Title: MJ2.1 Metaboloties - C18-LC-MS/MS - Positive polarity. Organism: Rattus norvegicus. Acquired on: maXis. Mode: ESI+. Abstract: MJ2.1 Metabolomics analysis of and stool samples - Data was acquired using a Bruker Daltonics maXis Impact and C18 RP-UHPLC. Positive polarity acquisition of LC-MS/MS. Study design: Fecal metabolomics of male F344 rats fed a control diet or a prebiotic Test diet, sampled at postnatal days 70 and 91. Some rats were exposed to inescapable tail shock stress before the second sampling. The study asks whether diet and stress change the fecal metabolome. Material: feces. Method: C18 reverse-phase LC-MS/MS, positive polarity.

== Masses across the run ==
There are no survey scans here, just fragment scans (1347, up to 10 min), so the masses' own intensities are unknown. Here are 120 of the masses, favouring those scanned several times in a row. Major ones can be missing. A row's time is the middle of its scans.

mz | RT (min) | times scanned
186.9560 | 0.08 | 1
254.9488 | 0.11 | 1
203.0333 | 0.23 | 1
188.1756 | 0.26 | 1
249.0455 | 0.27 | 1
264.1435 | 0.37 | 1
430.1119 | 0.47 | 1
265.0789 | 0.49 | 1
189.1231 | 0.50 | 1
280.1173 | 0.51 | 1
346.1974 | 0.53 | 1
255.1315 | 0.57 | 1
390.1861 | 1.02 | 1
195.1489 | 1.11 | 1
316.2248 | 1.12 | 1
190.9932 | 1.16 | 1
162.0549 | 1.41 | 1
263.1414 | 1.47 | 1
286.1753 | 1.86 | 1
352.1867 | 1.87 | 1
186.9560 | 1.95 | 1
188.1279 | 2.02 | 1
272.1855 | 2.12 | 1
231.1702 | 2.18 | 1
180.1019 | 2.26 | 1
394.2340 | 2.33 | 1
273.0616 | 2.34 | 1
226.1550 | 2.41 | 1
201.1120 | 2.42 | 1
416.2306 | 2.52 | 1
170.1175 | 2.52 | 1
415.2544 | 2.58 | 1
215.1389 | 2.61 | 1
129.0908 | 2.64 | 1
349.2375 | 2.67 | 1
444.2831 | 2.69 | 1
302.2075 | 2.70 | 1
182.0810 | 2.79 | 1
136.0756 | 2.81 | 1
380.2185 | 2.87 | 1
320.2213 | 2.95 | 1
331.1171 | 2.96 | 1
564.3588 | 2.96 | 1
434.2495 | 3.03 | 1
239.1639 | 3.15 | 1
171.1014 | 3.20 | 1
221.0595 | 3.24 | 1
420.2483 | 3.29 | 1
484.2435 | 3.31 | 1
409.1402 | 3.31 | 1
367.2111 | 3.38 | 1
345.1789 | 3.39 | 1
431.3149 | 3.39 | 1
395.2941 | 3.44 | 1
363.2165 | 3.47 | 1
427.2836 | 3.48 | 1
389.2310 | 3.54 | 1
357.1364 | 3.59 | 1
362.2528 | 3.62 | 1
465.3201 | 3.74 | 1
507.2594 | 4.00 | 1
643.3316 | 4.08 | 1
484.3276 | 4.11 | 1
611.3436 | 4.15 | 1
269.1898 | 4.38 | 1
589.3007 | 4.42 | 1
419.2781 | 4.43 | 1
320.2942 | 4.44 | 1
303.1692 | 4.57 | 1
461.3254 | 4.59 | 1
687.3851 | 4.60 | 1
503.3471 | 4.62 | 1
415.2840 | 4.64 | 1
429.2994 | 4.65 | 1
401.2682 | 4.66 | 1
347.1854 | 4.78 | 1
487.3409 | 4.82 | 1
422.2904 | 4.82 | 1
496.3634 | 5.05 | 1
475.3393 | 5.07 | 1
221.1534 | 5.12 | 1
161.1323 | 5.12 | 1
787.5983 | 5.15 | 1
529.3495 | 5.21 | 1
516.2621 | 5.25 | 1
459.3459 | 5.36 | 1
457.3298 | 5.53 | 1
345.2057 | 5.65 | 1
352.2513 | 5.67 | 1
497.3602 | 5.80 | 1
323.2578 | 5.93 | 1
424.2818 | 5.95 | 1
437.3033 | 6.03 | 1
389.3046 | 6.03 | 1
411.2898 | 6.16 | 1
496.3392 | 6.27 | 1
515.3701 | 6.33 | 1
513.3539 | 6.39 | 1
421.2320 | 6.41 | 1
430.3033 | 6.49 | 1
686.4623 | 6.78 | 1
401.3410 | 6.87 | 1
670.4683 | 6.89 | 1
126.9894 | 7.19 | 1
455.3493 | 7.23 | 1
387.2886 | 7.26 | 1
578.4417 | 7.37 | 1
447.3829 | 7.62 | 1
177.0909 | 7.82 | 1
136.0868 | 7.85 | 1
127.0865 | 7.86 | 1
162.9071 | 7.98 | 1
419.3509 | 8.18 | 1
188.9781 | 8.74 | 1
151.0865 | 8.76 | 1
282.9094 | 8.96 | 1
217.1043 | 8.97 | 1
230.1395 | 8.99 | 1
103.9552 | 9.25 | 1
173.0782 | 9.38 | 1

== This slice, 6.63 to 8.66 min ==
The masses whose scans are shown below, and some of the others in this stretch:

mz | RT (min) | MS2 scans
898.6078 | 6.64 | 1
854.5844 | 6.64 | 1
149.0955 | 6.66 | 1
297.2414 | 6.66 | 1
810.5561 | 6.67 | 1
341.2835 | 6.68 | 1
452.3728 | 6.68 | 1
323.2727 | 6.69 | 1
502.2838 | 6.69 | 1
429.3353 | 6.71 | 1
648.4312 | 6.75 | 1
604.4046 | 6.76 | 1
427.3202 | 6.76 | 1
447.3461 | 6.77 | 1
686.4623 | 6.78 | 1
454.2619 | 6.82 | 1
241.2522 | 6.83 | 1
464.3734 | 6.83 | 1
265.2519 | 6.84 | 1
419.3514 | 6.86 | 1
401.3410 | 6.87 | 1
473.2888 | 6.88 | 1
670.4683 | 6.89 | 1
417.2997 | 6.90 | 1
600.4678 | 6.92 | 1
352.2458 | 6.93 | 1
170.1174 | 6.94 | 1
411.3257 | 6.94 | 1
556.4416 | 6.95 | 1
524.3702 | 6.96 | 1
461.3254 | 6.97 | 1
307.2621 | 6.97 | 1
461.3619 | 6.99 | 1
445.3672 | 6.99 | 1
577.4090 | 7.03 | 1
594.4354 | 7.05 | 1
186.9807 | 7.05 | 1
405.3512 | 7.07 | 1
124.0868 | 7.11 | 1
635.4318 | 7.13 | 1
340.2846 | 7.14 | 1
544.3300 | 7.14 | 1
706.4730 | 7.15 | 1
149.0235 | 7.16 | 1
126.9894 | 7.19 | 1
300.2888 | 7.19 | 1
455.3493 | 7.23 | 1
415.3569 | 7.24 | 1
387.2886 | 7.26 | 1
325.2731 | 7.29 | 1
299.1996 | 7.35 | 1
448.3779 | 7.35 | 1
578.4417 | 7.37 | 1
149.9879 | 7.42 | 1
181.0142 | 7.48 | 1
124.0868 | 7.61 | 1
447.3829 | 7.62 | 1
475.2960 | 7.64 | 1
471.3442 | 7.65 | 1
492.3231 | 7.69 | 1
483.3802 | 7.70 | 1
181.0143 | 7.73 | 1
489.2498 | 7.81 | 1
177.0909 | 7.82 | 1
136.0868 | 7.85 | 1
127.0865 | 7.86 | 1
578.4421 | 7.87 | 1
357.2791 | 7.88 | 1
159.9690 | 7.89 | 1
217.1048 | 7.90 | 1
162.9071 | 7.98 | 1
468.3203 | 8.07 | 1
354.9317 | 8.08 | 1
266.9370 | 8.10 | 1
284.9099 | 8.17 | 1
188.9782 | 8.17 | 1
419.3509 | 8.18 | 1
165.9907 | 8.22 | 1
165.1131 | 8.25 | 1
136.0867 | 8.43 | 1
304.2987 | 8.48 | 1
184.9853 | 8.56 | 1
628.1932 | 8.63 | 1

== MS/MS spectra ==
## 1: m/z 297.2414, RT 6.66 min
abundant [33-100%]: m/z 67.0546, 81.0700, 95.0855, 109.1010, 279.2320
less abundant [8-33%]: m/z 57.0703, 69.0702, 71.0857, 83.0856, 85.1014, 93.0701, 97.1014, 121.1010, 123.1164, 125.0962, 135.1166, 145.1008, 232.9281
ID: Composition C18H33O3+; not identified further. Estimated probability 1.00.
Assigned peaks:
  57.0703 C4H9+
  67.0546 C5H7+
  69.0702 C5H9+
  71.0857 C5H11+
  81.0700 C6H9+
  83.0856 C6H11+
  85.1014 C6H13+
  93.0701 C7H9+
  95.0855 C7H11+
  97.1014 C7H13+
  109.1010 C8H13+
  121.1010 C9H13+
  123.1164 C9H15+
  125.0962 C8H13O+
  135.1166 C10H15+
  145.1008 C11H13+
  279.2320 C18H31O2+ loss of H2O

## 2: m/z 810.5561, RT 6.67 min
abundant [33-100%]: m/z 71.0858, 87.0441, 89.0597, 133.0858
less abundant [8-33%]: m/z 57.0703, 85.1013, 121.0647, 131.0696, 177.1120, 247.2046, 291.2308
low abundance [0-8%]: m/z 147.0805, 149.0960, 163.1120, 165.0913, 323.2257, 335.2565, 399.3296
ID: Likely formula C41H76O14 ([M+NH4]+, ion C41H80NO14+). Estimated probability 0.93. Class: Phenol ethers.
Possible structures for C41H76O14 [M+NH4]+ (probability):
  CCCCCCCCCc1ccc(OCCOCCOCCOCCOCCOCCOCCOCCOCCOCCOCCOCCOCCO)cc1: 46%
  CCCCCCC(C)(C)c1ccc(OCCOCCOCCOCCOCCOCCOCCOCCOCCOCCOCCOCCOCCO)cc1: 7%
  CCC(C)CCC(CC)c1ccc(OCCOCCOCCOCCOCCOCCOCCOCCOCCOCCOCCOCCOCCO)cc1: 5%
  CCCCCC(C)(CC)c1ccc(OCCOCCOCCOCCOCCOCCOCCOCCOCCOCCOCCOCCOCCO)cc1: 4%
  something else: 38%
Assigned peaks:
  57.0703 C4H9+
  71.0858 C5H11+
  85.1013 C6H13+
  87.0441 C4H7O2+
  89.0597 C4H9O2+
  121.0647 C8H9O+
  131.0696 C6H11O3+
  133.0858 C6H13O3+
  147.0805 C10H11O+
  177.1120 C8H17O4+
  247.2046 C17H27O+
  291.2308 C19H31O2+
  335.2565 C21H35O3+

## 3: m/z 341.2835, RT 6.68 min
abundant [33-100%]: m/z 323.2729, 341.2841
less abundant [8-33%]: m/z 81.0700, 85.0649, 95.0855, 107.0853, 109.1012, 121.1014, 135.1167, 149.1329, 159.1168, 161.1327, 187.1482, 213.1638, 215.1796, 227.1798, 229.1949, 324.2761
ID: Composition C24H37O+; not identified further. Estimated probability 1.00.
Assigned peaks:
  81.0700 C6H9+
  85.0649 C5H9O+
  95.0855 C7H11+
  107.0853 C8H11+
  109.1012 C8H13+
  121.1014 C9H13+
  135.1167 C10H15+
  149.1329 C11H17+
  159.1168 C12H15+
  161.1327 C12H17+
  187.1482 C14H19+
  213.1638 C16H21+
  215.1796 C16H23+
  227.1798 C17H23+
  229.1949 C17H25+
  323.2729 C24H35+ loss of H2O
  341.2841 C24H37O+ (precursor)

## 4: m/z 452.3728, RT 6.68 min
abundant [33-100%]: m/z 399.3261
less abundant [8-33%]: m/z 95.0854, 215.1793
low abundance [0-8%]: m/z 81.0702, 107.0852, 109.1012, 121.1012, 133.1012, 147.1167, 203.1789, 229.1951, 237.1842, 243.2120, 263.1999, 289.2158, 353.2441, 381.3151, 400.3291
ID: Likely formula C27H46O4 ([M+NH4]+, ion C27H50NO4+). Estimated probability 0.88. Class: Steroids and steroid derivatives.
Possible structures for C27H46O4 [M+NH4]+ (probability):
  3beta,12alpha-Dihydroxy-5beta-cholestan-26-oic acid, CC(CCCC(C)C1CCC2C3CCC4CC(O)CCC4(C)C3CC(O)C12C)C(=O)O: 15%
  3beta,7beta-Dihydroxy-5beta-cholestan-26-oic acid, CC(CCCC(C)C1CCC2C3C(O)CC4CC(O)CCC4(C)C3CCC12C)C(=O)O: 12%
  something else: 73%
Assigned peaks:
  81.0702 C6H9+
  95.0854 C7H11+
  107.0852 C8H11+
  109.1012 C8H13+
  121.1012 C9H13+
  133.1012 C10H13+
  147.1167 C11H15+
  215.1793 C16H23+
  229.1951 C17H25+
  237.1842 C15H25O2+
  263.1999 C17H27O2+
  381.3151 C27H41O+
  399.3261 C27H43O2+ loss of 2 H2O + NH3

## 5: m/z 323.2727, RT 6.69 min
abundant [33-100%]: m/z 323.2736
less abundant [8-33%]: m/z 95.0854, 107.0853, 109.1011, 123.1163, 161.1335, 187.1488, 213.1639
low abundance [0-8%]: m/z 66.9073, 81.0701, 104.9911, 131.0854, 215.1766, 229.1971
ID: Composition C24H35+; not identified further. A better scan would help confirm this. Estimated probability 0.97.
Assigned peaks:
  81.0701 C6H9+
  95.0854 C7H11+
  107.0853 C8H11+
  109.1011 C8H13+
  123.1163 C9H15+
  131.0854 C10H11+
  187.1488 C14H19+
  213.1639 C16H21+
  323.2736 C24H35+ (precursor)

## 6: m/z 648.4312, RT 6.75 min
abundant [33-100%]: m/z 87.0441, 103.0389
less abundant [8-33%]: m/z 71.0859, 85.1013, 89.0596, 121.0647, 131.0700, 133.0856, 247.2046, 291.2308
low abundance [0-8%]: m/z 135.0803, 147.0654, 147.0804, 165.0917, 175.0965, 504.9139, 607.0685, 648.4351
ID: Likely formula C33H58O11 ([M+NH4]+, ion C33H62NO11+). Estimated probability 0.97.
Possible structures for C33H58O11 [M+NH4]+ (probability):
  CCCCCCCCCc1ccc(OCCOCCOCCOCCOCCOCCOCCOCCOCC(=O)O)cc1 (in silico): 11%
  CCC(C)CCC(CC)c1ccc(OCCOCCOCCOCCOCCOCCOCCOCCOCC(=O)O)cc1: 5%
  something else: 84%
Assigned peaks:
  71.0859 C5H11+
  85.1013 C6H13+
  87.0441 C4H7O2+
  89.0596 C4H9O2+
  103.0389 C4H7O3+
  121.0647 C8H9O+
  131.0700 C6H11O3+
  133.0856 C6H13O3+
  135.0803 C9H11O+
  147.0654 C6H11O4+
  147.0804 C10H11O+
  165.0917 C10H13O2+
  175.0965 C8H15O4+
  247.2046 C17H27O+
  291.2308 C19H31O2+
  648.4351 C33H62NO11+ (precursor)

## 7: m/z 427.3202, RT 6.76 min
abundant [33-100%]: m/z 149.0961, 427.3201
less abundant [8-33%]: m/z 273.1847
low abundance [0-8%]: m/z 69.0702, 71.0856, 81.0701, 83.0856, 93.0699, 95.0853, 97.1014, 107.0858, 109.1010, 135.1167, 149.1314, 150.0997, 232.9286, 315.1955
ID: Composition C28H43O3+; not identified further. Estimated probability 1.00.
Assigned peaks:
  95.0853 C7H11+
  149.0961 C10H13O+
  273.1847 C18H25O2+
  427.3201 C28H43O3+ (precursor)

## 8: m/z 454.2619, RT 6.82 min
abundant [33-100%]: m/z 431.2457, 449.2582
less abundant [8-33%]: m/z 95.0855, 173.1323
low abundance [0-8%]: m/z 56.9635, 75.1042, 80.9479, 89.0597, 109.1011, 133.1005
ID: Fragments with one fitting formula: 173.1323 C13H17+, 133.1005 C10H13+, 109.1011 C8H13+, 95.0855 C7H11+, 89.0597 C4H9O2+. No confident formula. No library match.

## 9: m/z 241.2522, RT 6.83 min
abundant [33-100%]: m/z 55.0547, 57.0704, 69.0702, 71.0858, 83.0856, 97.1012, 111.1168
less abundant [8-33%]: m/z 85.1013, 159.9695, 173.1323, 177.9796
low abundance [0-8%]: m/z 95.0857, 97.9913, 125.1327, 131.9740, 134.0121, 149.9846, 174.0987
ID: Composition C16H33O+; not identified further. Estimated probability 1.00.
Assigned peaks:
  55.0547 C4H7+
  57.0704 C4H9+
  69.0702 C5H9+
  71.0858 C5H11+
  83.0856 C6H11+
  85.1013 C6H13+
  97.1012 C7H13+
  111.1168 C8H15+
  125.1327 C9H17+

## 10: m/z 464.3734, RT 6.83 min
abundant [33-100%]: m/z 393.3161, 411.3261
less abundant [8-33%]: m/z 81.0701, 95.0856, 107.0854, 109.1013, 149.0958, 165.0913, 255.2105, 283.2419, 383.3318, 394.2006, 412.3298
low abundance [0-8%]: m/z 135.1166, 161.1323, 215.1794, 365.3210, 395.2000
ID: Likely formula C28H46O4 ([M+NH4]+, ion C28H50NO4+). Estimated probability 0.96. Class: Steroids and steroid derivatives.
Assigned peaks:
  81.0701 C6H9+
  95.0856 C7H11+
  107.0854 C8H11+
  109.1013 C8H13+
  135.1166 C10H15+
  149.0958 C10H13O+
  161.1323 C12H17+
  165.0913 C10H13O2+
  215.1794 C16H23+
  255.2105 C19H27+
  365.3210 C27H41+
  383.3318 C27H43O+
  393.3161 C28H41O+
  411.3261 C28H43O2+ loss of 2 H2O + NH3

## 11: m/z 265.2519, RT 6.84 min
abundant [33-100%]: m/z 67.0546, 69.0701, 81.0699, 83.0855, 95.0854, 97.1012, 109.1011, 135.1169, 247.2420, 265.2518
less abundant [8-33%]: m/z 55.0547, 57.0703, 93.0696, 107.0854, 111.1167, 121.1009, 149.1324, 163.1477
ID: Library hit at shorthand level: FA 18:1 | C18H34O2 | [M+H-H2O]+.
Assigned peaks:
  55.0547 C4H7+
  57.0703 C4H9+
  67.0546 C5H7+
  69.0701 C5H9+
  81.0699 C6H9+
  83.0855 C6H11+
  93.0696 C7H9+
  95.0854 C7H11+
  97.1012 C7H13+
  107.0854 C8H11+
  109.1011 C8H13+
  111.1167 C8H15+
  121.1009 C9H13+
  135.1169 C10H15+
  149.1324 C11H17+
  163.1477 C12H19+
  247.2420 C18H31+ loss of H2O
  265.2518 C18H33O+ (precursor)

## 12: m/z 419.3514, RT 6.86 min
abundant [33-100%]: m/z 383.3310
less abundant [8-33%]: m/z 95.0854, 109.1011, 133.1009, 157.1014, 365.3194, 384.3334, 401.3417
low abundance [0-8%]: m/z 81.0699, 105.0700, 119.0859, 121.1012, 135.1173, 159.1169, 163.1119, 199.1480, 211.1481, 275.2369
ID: Likely formula C27H46O3 ([M+H]+, ion C27H47O3+). Estimated probability 0.98.
Assigned peaks:
  81.0699 C6H9+
  95.0854 C7H11+
  105.0700 C8H9+
  109.1011 C8H13+
  121.1012 C9H13+
  133.1009 C10H13+
  157.1014 C12H13+
  365.3194 C27H41+ loss of 3 H2O
  383.3310 C27H43O+ loss of 2 H2O
  401.3417 C27H45O2+ loss of H2O

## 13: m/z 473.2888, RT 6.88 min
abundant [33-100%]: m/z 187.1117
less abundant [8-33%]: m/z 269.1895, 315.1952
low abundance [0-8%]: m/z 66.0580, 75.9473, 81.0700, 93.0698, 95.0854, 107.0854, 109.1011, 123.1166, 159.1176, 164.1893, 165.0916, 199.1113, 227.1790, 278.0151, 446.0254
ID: Formula candidates: C28H41O6+, score 0.76. Assuming C28H41O6+: fragment formulas: 315.1952 C20H27O3+, 269.1895 C19H25O+, 187.1117 C13H15O+, 165.0916 C10H13O2+, 109.1011 C8H13+, 95.0854 C7H11+. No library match.

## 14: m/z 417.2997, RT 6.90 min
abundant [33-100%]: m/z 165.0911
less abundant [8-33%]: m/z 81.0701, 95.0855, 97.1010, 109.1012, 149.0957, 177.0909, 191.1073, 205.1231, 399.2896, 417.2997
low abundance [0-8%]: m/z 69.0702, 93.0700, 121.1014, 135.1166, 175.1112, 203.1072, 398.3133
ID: Composition C26H41O4+; not identified further. Estimated probability 1.00. Class: Prenol lipids.
Assigned peaks:
  69.0702 C5H9+
  81.0701 C6H9+
  93.0700 C7H9+
  95.0855 C7H11+
  97.1010 C7H13+
  109.1012 C8H13+
  121.1014 C9H13+
  135.1166 C10H15+
  149.0957 C10H13O+
  165.0911 C10H13O2+
  175.1112 C12H15O+
  177.0909 C11H13O2+
  191.1073 C12H15O2+
  203.1072 C13H15O2+
  205.1231 C13H17O2+
  399.2896 C26H39O3+ loss of H2O
  417.2997 C26H41O4+ (precursor)

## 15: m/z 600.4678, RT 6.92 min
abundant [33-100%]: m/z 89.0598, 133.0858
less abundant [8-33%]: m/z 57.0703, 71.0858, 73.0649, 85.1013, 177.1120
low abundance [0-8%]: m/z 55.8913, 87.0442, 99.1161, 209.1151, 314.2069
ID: Putatively Polidocanol (C30H62O10, [M+NH4]+): CCCCCCCCCCCCOCCOCCOCCOCCOCCOCCOCCOCCOCCO Chain isomers are possible. Belongs to Organic oxygen compounds > Organooxygen compounds.
Assigned peaks:
  57.0703 C4H9+
  71.0858 C5H11+
  73.0649 C4H9O+
  85.1013 C6H13+
  89.0598 C4H9O2+
  133.0858 C6H13O3+
  177.1120 C8H17O4+

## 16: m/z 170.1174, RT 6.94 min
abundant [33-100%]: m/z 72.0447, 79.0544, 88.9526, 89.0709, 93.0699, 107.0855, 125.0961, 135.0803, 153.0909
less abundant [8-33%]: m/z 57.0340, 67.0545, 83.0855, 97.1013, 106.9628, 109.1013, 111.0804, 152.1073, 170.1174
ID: Composition C9H16NO2+; not identified further. Estimated probability 1.00.
Assigned peaks:
  57.0340 C3H5O+
  67.0545 C5H7+
  72.0447 C3H6NO+ loss of C6H10O
  79.0544 C6H7+ loss of C3H9NO2
  83.0855 C6H11+ loss of C3H5NO2
  93.0699 C7H9+ loss of C2H7NO2
  97.1013 C7H13+ loss of C2H3NO2
  107.0855 C8H11+ loss of CH5NO2
  109.1013 C8H13+ loss of CH3NO2
  111.0804 C7H11O+ loss of C2H5NO
  125.0961 C8H13O+ loss of CH3NO
  135.0803 C9H11O+ loss of H2O + NH3
  152.1073 C9H14NO+ loss of H2O
  153.0909 C9H13O2+ loss of NH3
  170.1174 C9H16NO2+ (precursor)

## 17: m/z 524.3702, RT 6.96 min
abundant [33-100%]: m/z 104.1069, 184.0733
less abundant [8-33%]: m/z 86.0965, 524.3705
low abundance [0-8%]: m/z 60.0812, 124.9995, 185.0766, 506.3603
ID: LPC 18:0, C26H54NO7P, [M+H]+; lysophosphatidylcholine by its class-specific fragments.
Assigned peaks:
  60.0812 C3H10N+
  86.0965 C5H12N+
  104.1069 C5H14NO+
  124.9995 C2H6O4P+
  184.0733 C5H15NO4P+
  506.3603 C26H53NO6P+ loss of H2O
  524.3705 C26H55NO7P+ (precursor)

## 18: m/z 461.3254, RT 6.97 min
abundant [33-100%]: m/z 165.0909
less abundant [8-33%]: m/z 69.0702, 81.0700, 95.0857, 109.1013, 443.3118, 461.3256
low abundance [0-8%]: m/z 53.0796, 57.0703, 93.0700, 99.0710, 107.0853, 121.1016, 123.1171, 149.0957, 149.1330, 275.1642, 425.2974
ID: Composition C28H45O5+; not identified further. Estimated probability 0.95.
Assigned peaks:
  57.0703 C4H9+
  69.0702 C5H9+
  81.0700 C6H9+
  93.0700 C7H9+
  95.0857 C7H11+
  107.0853 C8H11+
  109.1013 C8H13+
  121.1016 C9H13+
  123.1171 C9H15+
  149.0957 C10H13O+
  149.1330 C11H17+
  165.0909 C10H13O2+
  275.1642 C17H23O3+
  461.3256 C28H45O5+ (precursor)

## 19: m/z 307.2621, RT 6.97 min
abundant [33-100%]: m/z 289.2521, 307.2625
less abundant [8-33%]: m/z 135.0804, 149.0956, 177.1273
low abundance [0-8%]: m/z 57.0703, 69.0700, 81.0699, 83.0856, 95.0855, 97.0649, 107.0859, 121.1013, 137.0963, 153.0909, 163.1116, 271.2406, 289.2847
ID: Likely formula C20H34O2 ([M+H]+, ion C20H35O2+). Estimated probability 0.85.
Assigned peaks:
  57.0703 C4H9+
  107.0859 C8H11+
  121.1013 C9H13+
  135.0804 C9H11O+
  149.0956 C10H13O+
  153.0909 C9H13O2+
  177.1273 C12H17O+
  289.2521 C20H33O+ loss of H2O
  307.2625 C20H35O2+ (precursor)

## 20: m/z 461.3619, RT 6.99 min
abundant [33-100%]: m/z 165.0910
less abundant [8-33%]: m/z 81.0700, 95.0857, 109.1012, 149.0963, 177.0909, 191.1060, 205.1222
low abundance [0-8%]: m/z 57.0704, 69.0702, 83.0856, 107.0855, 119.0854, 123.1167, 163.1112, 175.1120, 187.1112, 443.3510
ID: Composition C29H49O4+; not identified further. Estimated probability 1.00. Class: Prenol lipids.
Assigned peaks:
  69.0702 C5H9+
  81.0700 C6H9+
  83.0856 C6H11+
  95.0857 C7H11+
  109.1012 C8H13+
  123.1167 C9H15+
  149.0963 C10H13O+
  163.1112 C11H15O+
  165.0910 C10H13O2+
  177.0909 C11H13O2+
  191.1060 C12H15O2+
  205.1222 C13H17O2+
  443.3510 C29H47O3+ loss of H2O

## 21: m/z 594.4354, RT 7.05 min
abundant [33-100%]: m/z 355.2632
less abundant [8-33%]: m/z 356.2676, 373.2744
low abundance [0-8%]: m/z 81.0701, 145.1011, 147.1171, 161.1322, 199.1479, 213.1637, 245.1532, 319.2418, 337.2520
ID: Likely formula C34H56O7 ([M+NH4]+, ion C34H60NO7+). Some main peaks are unassigned, so the spectrum may be mixed.

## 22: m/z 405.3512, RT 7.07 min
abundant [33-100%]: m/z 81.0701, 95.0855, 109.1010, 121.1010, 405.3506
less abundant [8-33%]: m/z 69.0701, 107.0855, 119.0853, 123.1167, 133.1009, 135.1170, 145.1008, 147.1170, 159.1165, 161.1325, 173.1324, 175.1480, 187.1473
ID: Ion formula probably C30H45+. Estimated probability 0.68.
Assigned peaks:
  69.0701 C5H9+
  81.0701 C6H9+
  95.0855 C7H11+
  107.0855 C8H11+
  109.1010 C8H13+
  119.0853 C9H11+
  121.1010 C9H13+
  123.1167 C9H15+
  133.1009 C10H13+
  135.1170 C10H15+
  145.1008 C11H13+
  147.1170 C11H15+
  159.1165 C12H15+
  161.1325 C12H17+
  173.1324 C13H17+
  175.1480 C13H19+
  187.1473 C14H19+
  405.3506 C30H45+ (precursor)

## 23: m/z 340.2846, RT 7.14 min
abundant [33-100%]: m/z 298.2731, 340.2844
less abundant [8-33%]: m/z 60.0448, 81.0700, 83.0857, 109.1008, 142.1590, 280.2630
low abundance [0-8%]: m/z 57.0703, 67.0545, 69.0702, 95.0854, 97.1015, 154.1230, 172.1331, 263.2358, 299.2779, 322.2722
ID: Likely formula C20H37NO3 ([M+H]+, ion C20H38NO3+). Estimated probability 0.79. Class: Fatty Acyls.
Assigned peaks:
  57.0703 C4H9+
  60.0448 C2H6NO+
  67.0545 C5H7+
  69.0702 C5H9+
  81.0700 C6H9+
  83.0857 C6H11+
  95.0854 C7H11+
  97.1015 C7H13+
  109.1008 C8H13+
  142.1590 C9H20N+
  154.1230 C9H16NO+
  172.1331 C9H18NO2+
  263.2358 C18H31O+ loss of C2H7NO2
  280.2630 C18H34NO+ loss of C2H4O2
  298.2731 C18H36NO2+ loss of C2H2O
  322.2722 C20H36NO2+ loss of H2O
  340.2844 C20H38NO3+ (precursor)

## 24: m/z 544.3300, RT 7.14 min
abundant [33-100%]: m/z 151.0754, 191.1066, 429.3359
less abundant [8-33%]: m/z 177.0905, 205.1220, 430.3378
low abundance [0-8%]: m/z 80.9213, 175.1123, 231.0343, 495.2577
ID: Likely formula C28H46O7S ([M+NH4]+, ion C28H50NO7S+). Estimated probability 0.98. Class: Prenol lipids.
Possible structures for C28H46O7S [M+NH4]+ (probability):
  Cc1c(OS(=O)(=O)O)cc2c(c1C)OC(C)(CCCC(C)CCCC(C)CCCC(C)C(=O)O)CC2 (in silico): 20%
  Cc1c(OS(=O)(=O)O)cc2c(c1C)OC(C)(CCCCC(C)CCC(C)CCCC(C)C(=O)O)CC2: 3%
  something else: 77%
Assigned peaks:
  151.0754 C9H11O2+
  175.1123 C12H15O+
  177.0905 C11H13O2+
  191.1066 C12H15O2+
  205.1220 C13H17O2+

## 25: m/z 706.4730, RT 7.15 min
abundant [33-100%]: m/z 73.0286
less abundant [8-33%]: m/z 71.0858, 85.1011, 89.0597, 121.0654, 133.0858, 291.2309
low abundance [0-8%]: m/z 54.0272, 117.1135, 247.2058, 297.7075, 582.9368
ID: Likely formula C36H64O12 ([M+NH4]+, ion C36H68NO12+). Estimated probability 0.91.
Possible structures for C36H64O12 [M+NH4]+ (probability):
  CCCCCCCCCc1ccc(OCCOCCOCCOCCOCCOCCOCCOCCOCCOCCOC=O)cc1 (in silico): 15%
  CCCCCCCCCc1ccc(OCCOCCOCCOCCOCCOCCOCCOCCOCCOCC(=O)OC)cc1: 8%
  CCCCCCCCCc1ccc(OCCOCCOCCOCCOCCOCCOCCOCCOCCOCCC(=O)O)cc1: 7%
  something else: 70%
Assigned peaks:
  71.0858 C5H11+
  73.0286 C3H5O2+
  85.1011 C6H13+
  89.0597 C4H9O2+
  121.0654 C8H9O+
  133.0858 C6H13O3+
  247.2058 C17H27O+
  291.2309 C19H31O2+

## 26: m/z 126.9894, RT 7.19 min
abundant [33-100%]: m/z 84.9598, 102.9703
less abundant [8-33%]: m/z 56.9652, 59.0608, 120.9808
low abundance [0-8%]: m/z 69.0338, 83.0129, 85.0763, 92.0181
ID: Likely inorganic or metal-containing ion. Estimated probability 0.80.

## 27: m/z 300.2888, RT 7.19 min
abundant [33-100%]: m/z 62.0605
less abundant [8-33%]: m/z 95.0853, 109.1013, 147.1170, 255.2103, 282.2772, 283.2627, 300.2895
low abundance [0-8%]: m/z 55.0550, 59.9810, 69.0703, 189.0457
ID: Lipid: NAE 16:0 (C18H37NO2, [M+H]+).
Assigned peaks:
  55.0550 C4H7+
  62.0605 C2H8NO+
  69.0703 C5H9+
  95.0853 C7H11+
  109.1013 C8H13+
  147.1170 C11H15+
  283.2627 C18H35O2+ loss of NH3
  300.2895 C18H38NO2+ (precursor)

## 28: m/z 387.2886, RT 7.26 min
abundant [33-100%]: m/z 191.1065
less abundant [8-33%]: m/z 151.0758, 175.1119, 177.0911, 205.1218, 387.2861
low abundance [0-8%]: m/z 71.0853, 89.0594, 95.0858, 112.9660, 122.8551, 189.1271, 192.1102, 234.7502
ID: Ion formula probably C25H39O3+. Estimated probability 0.89.
Assigned peaks:
  95.0858 C7H11+
  151.0758 C9H11O2+
  175.1119 C12H15O+
  177.0911 C11H13O2+
  189.1271 C13H17O+
  191.1065 C12H15O2+
  205.1218 C13H17O2+
  387.2861 C25H39O3+ (precursor)

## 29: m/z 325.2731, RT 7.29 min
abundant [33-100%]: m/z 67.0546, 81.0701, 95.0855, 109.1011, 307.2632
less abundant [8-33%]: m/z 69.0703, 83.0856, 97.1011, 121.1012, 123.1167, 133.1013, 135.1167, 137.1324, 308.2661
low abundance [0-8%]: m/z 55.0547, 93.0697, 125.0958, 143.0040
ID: Composition C20H37O3+; not identified further. Estimated probability 1.00.
Assigned peaks:
  55.0547 C4H7+
  67.0546 C5H7+
  69.0703 C5H9+
  81.0701 C6H9+
  83.0856 C6H11+
  93.0697 C7H9+
  95.0855 C7H11+
  97.1011 C7H13+
  109.1011 C8H13+
  121.1012 C9H13+
  123.1167 C9H15+
  125.0958 C8H13O+
  133.1013 C10H13+
  135.1167 C10H15+
  137.1324 C10H17+
  307.2632 C20H35O2+ loss of H2O

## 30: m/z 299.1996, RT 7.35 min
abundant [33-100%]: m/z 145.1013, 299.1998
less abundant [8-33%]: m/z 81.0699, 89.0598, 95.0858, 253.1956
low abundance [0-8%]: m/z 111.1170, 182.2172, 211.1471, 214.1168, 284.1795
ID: Composition C20H27O2+; not identified further. Estimated probability 0.99.
Assigned peaks:
  81.0699 C6H9+
  95.0858 C7H11+
  111.1170 C8H15+
  145.1013 C11H13+
  211.1471 C16H19+ loss of C4H8O2
  253.1956 C19H25+ loss of CH2O2
  299.1998 C20H27O2+ (precursor)

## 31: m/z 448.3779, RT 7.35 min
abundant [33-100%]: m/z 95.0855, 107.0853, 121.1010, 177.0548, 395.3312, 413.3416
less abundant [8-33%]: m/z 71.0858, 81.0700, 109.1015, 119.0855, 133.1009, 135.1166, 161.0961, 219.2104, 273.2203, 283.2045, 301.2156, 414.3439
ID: Composition C28H50NO3+; not identified further. Estimated probability 1.00.
Assigned peaks:
  71.0858 C5H11+
  81.0700 C6H9+
  95.0855 C7H11+
  107.0853 C8H11+
  109.1015 C8H13+
  119.0855 C9H11+
  121.1010 C9H13+
  133.1009 C10H13+
  135.1166 C10H15+
  161.0961 C11H13O+
  177.0548 C10H9O3+
  219.2104 C16H27+
  273.2203 C19H29O+
  395.3312 C28H43O+ loss of 2 H2O + NH3
  413.3416 C28H45O2+ loss of H2O + NH3

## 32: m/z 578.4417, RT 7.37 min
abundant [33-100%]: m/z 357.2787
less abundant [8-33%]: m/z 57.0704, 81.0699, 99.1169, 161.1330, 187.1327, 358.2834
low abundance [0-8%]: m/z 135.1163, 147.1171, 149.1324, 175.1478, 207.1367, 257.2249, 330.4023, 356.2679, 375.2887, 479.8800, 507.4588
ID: Likely formula C34H56O6 ([M+NH4]+, ion C34H60NO6+). Estimated probability 0.81.
Assigned peaks:
  57.0704 C4H9+
  81.0699 C6H9+
  99.1169 C7H15+
  135.1163 C10H15+
  147.1171 C11H15+
  149.1324 C11H17+
  161.1330 C12H17+
  175.1478 C13H19+
  187.1327 C10H19O3+
  257.2249 C19H29+
  357.2787 C24H37O2+
  375.2887 C24H39O3+

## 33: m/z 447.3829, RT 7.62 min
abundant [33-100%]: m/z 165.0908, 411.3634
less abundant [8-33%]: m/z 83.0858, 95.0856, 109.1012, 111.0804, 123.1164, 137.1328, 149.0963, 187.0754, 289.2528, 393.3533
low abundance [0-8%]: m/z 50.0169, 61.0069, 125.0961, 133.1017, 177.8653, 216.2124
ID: Composition C29H51O3+; not identified further. Estimated probability 0.93.
Assigned peaks:
  83.0858 C6H11+
  95.0856 C7H11+
  109.1012 C8H13+
  111.0804 C7H11O+
  123.1164 C9H15+
  125.0961 C8H13O+
  133.1017 C10H13+
  137.1328 C10H17+
  149.0963 C10H13O+
  165.0908 C10H13O2+
  289.2528 C20H33O+
  393.3533 C29H45+ loss of 3 H2O
  411.3634 C29H47O+ loss of 2 H2O

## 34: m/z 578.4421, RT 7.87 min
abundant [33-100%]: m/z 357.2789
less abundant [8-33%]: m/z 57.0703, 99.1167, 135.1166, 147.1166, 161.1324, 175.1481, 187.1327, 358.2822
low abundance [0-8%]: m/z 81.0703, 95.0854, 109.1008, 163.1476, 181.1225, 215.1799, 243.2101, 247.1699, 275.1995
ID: Likely formula C34H56O6 ([M+NH4]+, ion C34H60NO6+). Estimated probability 0.81.
Assigned peaks:
  57.0703 C4H9+
  81.0703 C6H9+
  95.0854 C7H11+
  99.1167 C7H15+
  109.1008 C8H13+
  135.1166 C10H15+
  147.1166 C11H15+
  161.1324 C12H17+
  175.1481 C13H19+
  181.1225 C11H17O2+
  187.1327 C10H19O3+
  215.1799 C16H23+
  247.1699 C16H23O2+
  275.1995 C18H27O2+
  357.2789 C24H37O2+

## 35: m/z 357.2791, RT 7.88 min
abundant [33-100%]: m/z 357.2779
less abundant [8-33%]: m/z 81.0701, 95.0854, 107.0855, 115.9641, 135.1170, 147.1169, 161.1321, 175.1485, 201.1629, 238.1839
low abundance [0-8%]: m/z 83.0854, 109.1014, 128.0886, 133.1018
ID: Ion formula probably C24H37O2+. Estimated probability 0.78.
Assigned peaks:
  81.0701 C6H9+
  83.0854 C6H11+
  95.0854 C7H11+
  107.0855 C8H11+
  109.1014 C8H13+
  133.1018 C10H13+
  135.1170 C10H15+
  147.1169 C11H15+
  161.1321 C12H17+
  175.1485 C13H19+
  201.1629 C15H21+
  357.2779 C24H37O2+ (precursor)

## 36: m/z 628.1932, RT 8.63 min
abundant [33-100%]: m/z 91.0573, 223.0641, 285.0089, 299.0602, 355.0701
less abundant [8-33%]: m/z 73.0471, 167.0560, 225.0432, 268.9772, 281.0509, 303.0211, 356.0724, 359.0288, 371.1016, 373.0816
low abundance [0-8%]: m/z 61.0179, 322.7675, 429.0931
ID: Likely siloxane background ion. Estimated probability 0.95.

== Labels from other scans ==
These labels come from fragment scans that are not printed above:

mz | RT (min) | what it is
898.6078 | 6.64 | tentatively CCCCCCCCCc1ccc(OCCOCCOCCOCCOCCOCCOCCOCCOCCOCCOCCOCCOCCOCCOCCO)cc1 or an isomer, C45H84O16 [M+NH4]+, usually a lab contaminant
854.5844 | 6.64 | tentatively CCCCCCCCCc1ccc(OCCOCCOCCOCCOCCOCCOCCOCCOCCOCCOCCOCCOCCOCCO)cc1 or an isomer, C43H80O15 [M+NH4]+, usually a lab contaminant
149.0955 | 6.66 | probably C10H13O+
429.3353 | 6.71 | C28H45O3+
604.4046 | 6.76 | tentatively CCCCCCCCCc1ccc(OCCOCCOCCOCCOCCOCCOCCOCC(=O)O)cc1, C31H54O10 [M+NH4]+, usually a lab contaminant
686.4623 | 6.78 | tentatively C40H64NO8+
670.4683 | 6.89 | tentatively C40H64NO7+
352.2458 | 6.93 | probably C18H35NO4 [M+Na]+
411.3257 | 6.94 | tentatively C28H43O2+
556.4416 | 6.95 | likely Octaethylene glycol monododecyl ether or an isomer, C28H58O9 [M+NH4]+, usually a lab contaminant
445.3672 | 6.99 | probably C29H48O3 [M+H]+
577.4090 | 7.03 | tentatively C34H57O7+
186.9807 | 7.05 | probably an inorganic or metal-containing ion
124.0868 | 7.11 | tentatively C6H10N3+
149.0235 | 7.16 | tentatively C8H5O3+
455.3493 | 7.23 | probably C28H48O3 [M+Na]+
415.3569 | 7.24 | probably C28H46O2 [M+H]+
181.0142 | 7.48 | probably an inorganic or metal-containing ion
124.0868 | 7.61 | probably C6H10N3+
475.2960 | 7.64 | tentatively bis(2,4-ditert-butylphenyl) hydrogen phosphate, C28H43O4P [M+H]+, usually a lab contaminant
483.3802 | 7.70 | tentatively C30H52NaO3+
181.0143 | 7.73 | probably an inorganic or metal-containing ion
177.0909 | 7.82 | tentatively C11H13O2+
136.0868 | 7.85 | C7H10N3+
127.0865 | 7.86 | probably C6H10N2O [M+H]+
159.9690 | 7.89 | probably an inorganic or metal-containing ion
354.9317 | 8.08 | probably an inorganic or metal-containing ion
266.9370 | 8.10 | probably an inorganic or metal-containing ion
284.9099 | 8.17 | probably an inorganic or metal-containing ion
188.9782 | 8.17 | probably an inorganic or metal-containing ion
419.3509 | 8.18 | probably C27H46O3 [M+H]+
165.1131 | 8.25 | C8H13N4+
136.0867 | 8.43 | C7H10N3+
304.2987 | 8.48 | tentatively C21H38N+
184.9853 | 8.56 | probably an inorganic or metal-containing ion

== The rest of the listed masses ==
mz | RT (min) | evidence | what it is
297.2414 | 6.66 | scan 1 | C18H33O3+
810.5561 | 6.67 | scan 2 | probably C41H76O14 [M+NH4]+
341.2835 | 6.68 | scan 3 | C24H37O+
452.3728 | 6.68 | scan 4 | probably C27H46O4 [M+NH4]+
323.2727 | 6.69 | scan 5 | probably C24H35+
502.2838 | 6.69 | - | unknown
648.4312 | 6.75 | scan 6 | probably C33H58O11 [M+NH4]+
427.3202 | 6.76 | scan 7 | C28H43O3+
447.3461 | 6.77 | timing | probably [M+H]+ of the molecule that gives 464.3734 (C28H46O4)
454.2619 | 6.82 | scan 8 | unknown
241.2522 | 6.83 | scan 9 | C16H33O+
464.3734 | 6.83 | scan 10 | probably C28H46O4 [M+NH4]+
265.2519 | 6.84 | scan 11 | putatively FA 18:1, C18H34O2 [M+H-H2O]+
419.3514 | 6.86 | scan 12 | probably C27H46O3 [M+H]+
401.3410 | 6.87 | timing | probably [M+H-H2O]+ of the molecule that gives 419.3514 (C27H46O3)
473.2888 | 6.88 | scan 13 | unknown
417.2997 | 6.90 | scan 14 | C26H41O4+
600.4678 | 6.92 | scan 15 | putatively Polidocanol or an isomer, C30H62O10 [M+NH4]+, usually a lab contaminant
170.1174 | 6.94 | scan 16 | C9H16NO2+
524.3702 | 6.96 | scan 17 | LPC 18:0, C26H54NO7P [M+H]+
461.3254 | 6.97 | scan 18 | C28H45O5+
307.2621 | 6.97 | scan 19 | probably C20H34O2 [M+H]+
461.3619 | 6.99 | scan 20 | C29H49O4+
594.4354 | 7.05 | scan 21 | probably C34H56O7 [M+NH4]+ (the spectrum may be mixed)
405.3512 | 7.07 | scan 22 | tentatively C30H45+
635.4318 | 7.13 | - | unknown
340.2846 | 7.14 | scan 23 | probably C20H37NO3 [M+H]+
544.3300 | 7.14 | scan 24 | probably C28H46O7S [M+NH4]+
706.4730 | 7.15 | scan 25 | probably C36H64O12 [M+NH4]+
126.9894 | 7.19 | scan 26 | probably an inorganic or metal-containing ion
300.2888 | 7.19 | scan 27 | NAE 16:0, C18H37NO2 [M+H]+
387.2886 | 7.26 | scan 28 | tentatively C25H39O3+
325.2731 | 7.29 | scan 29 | C20H37O3+
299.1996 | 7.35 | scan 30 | C20H27O2+
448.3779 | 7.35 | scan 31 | C28H50NO3+
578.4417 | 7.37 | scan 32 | probably C34H56O6 [M+NH4]+
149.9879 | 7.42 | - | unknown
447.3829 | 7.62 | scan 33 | C29H51O3+
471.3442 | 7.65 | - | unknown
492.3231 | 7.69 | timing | probably [M+NH4]+ of the molecule that gives 475.2960 (C28H43O4P), usually a lab contaminant
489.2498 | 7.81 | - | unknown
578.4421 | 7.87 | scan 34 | probably C34H56O6 [M+NH4]+
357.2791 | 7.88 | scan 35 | tentatively C24H37O2+
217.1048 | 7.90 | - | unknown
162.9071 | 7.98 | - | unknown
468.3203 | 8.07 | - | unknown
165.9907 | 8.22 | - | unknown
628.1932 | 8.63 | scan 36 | probably a siloxane background ion

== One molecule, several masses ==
- At 6.83 min, 2 masses probably come from one molecule, C28H46O4: 464.3734 [M+NH4]+ and 447.3461 [M+H]+.
- At 6.86 min, 2 masses probably come from one molecule, C27H46O3: 419.3514 [M+H]+ and 401.3410 [M+H-H2O]+.
- At 7.64 min, 2 masses probably come from one molecule, tentatively bis(2,4-ditert-butylphenyl) hydrogen phosphate (C28H43O4P), usually a lab contaminant: 475.2960 [M+H]+ and 492.3231 [M+NH4]+.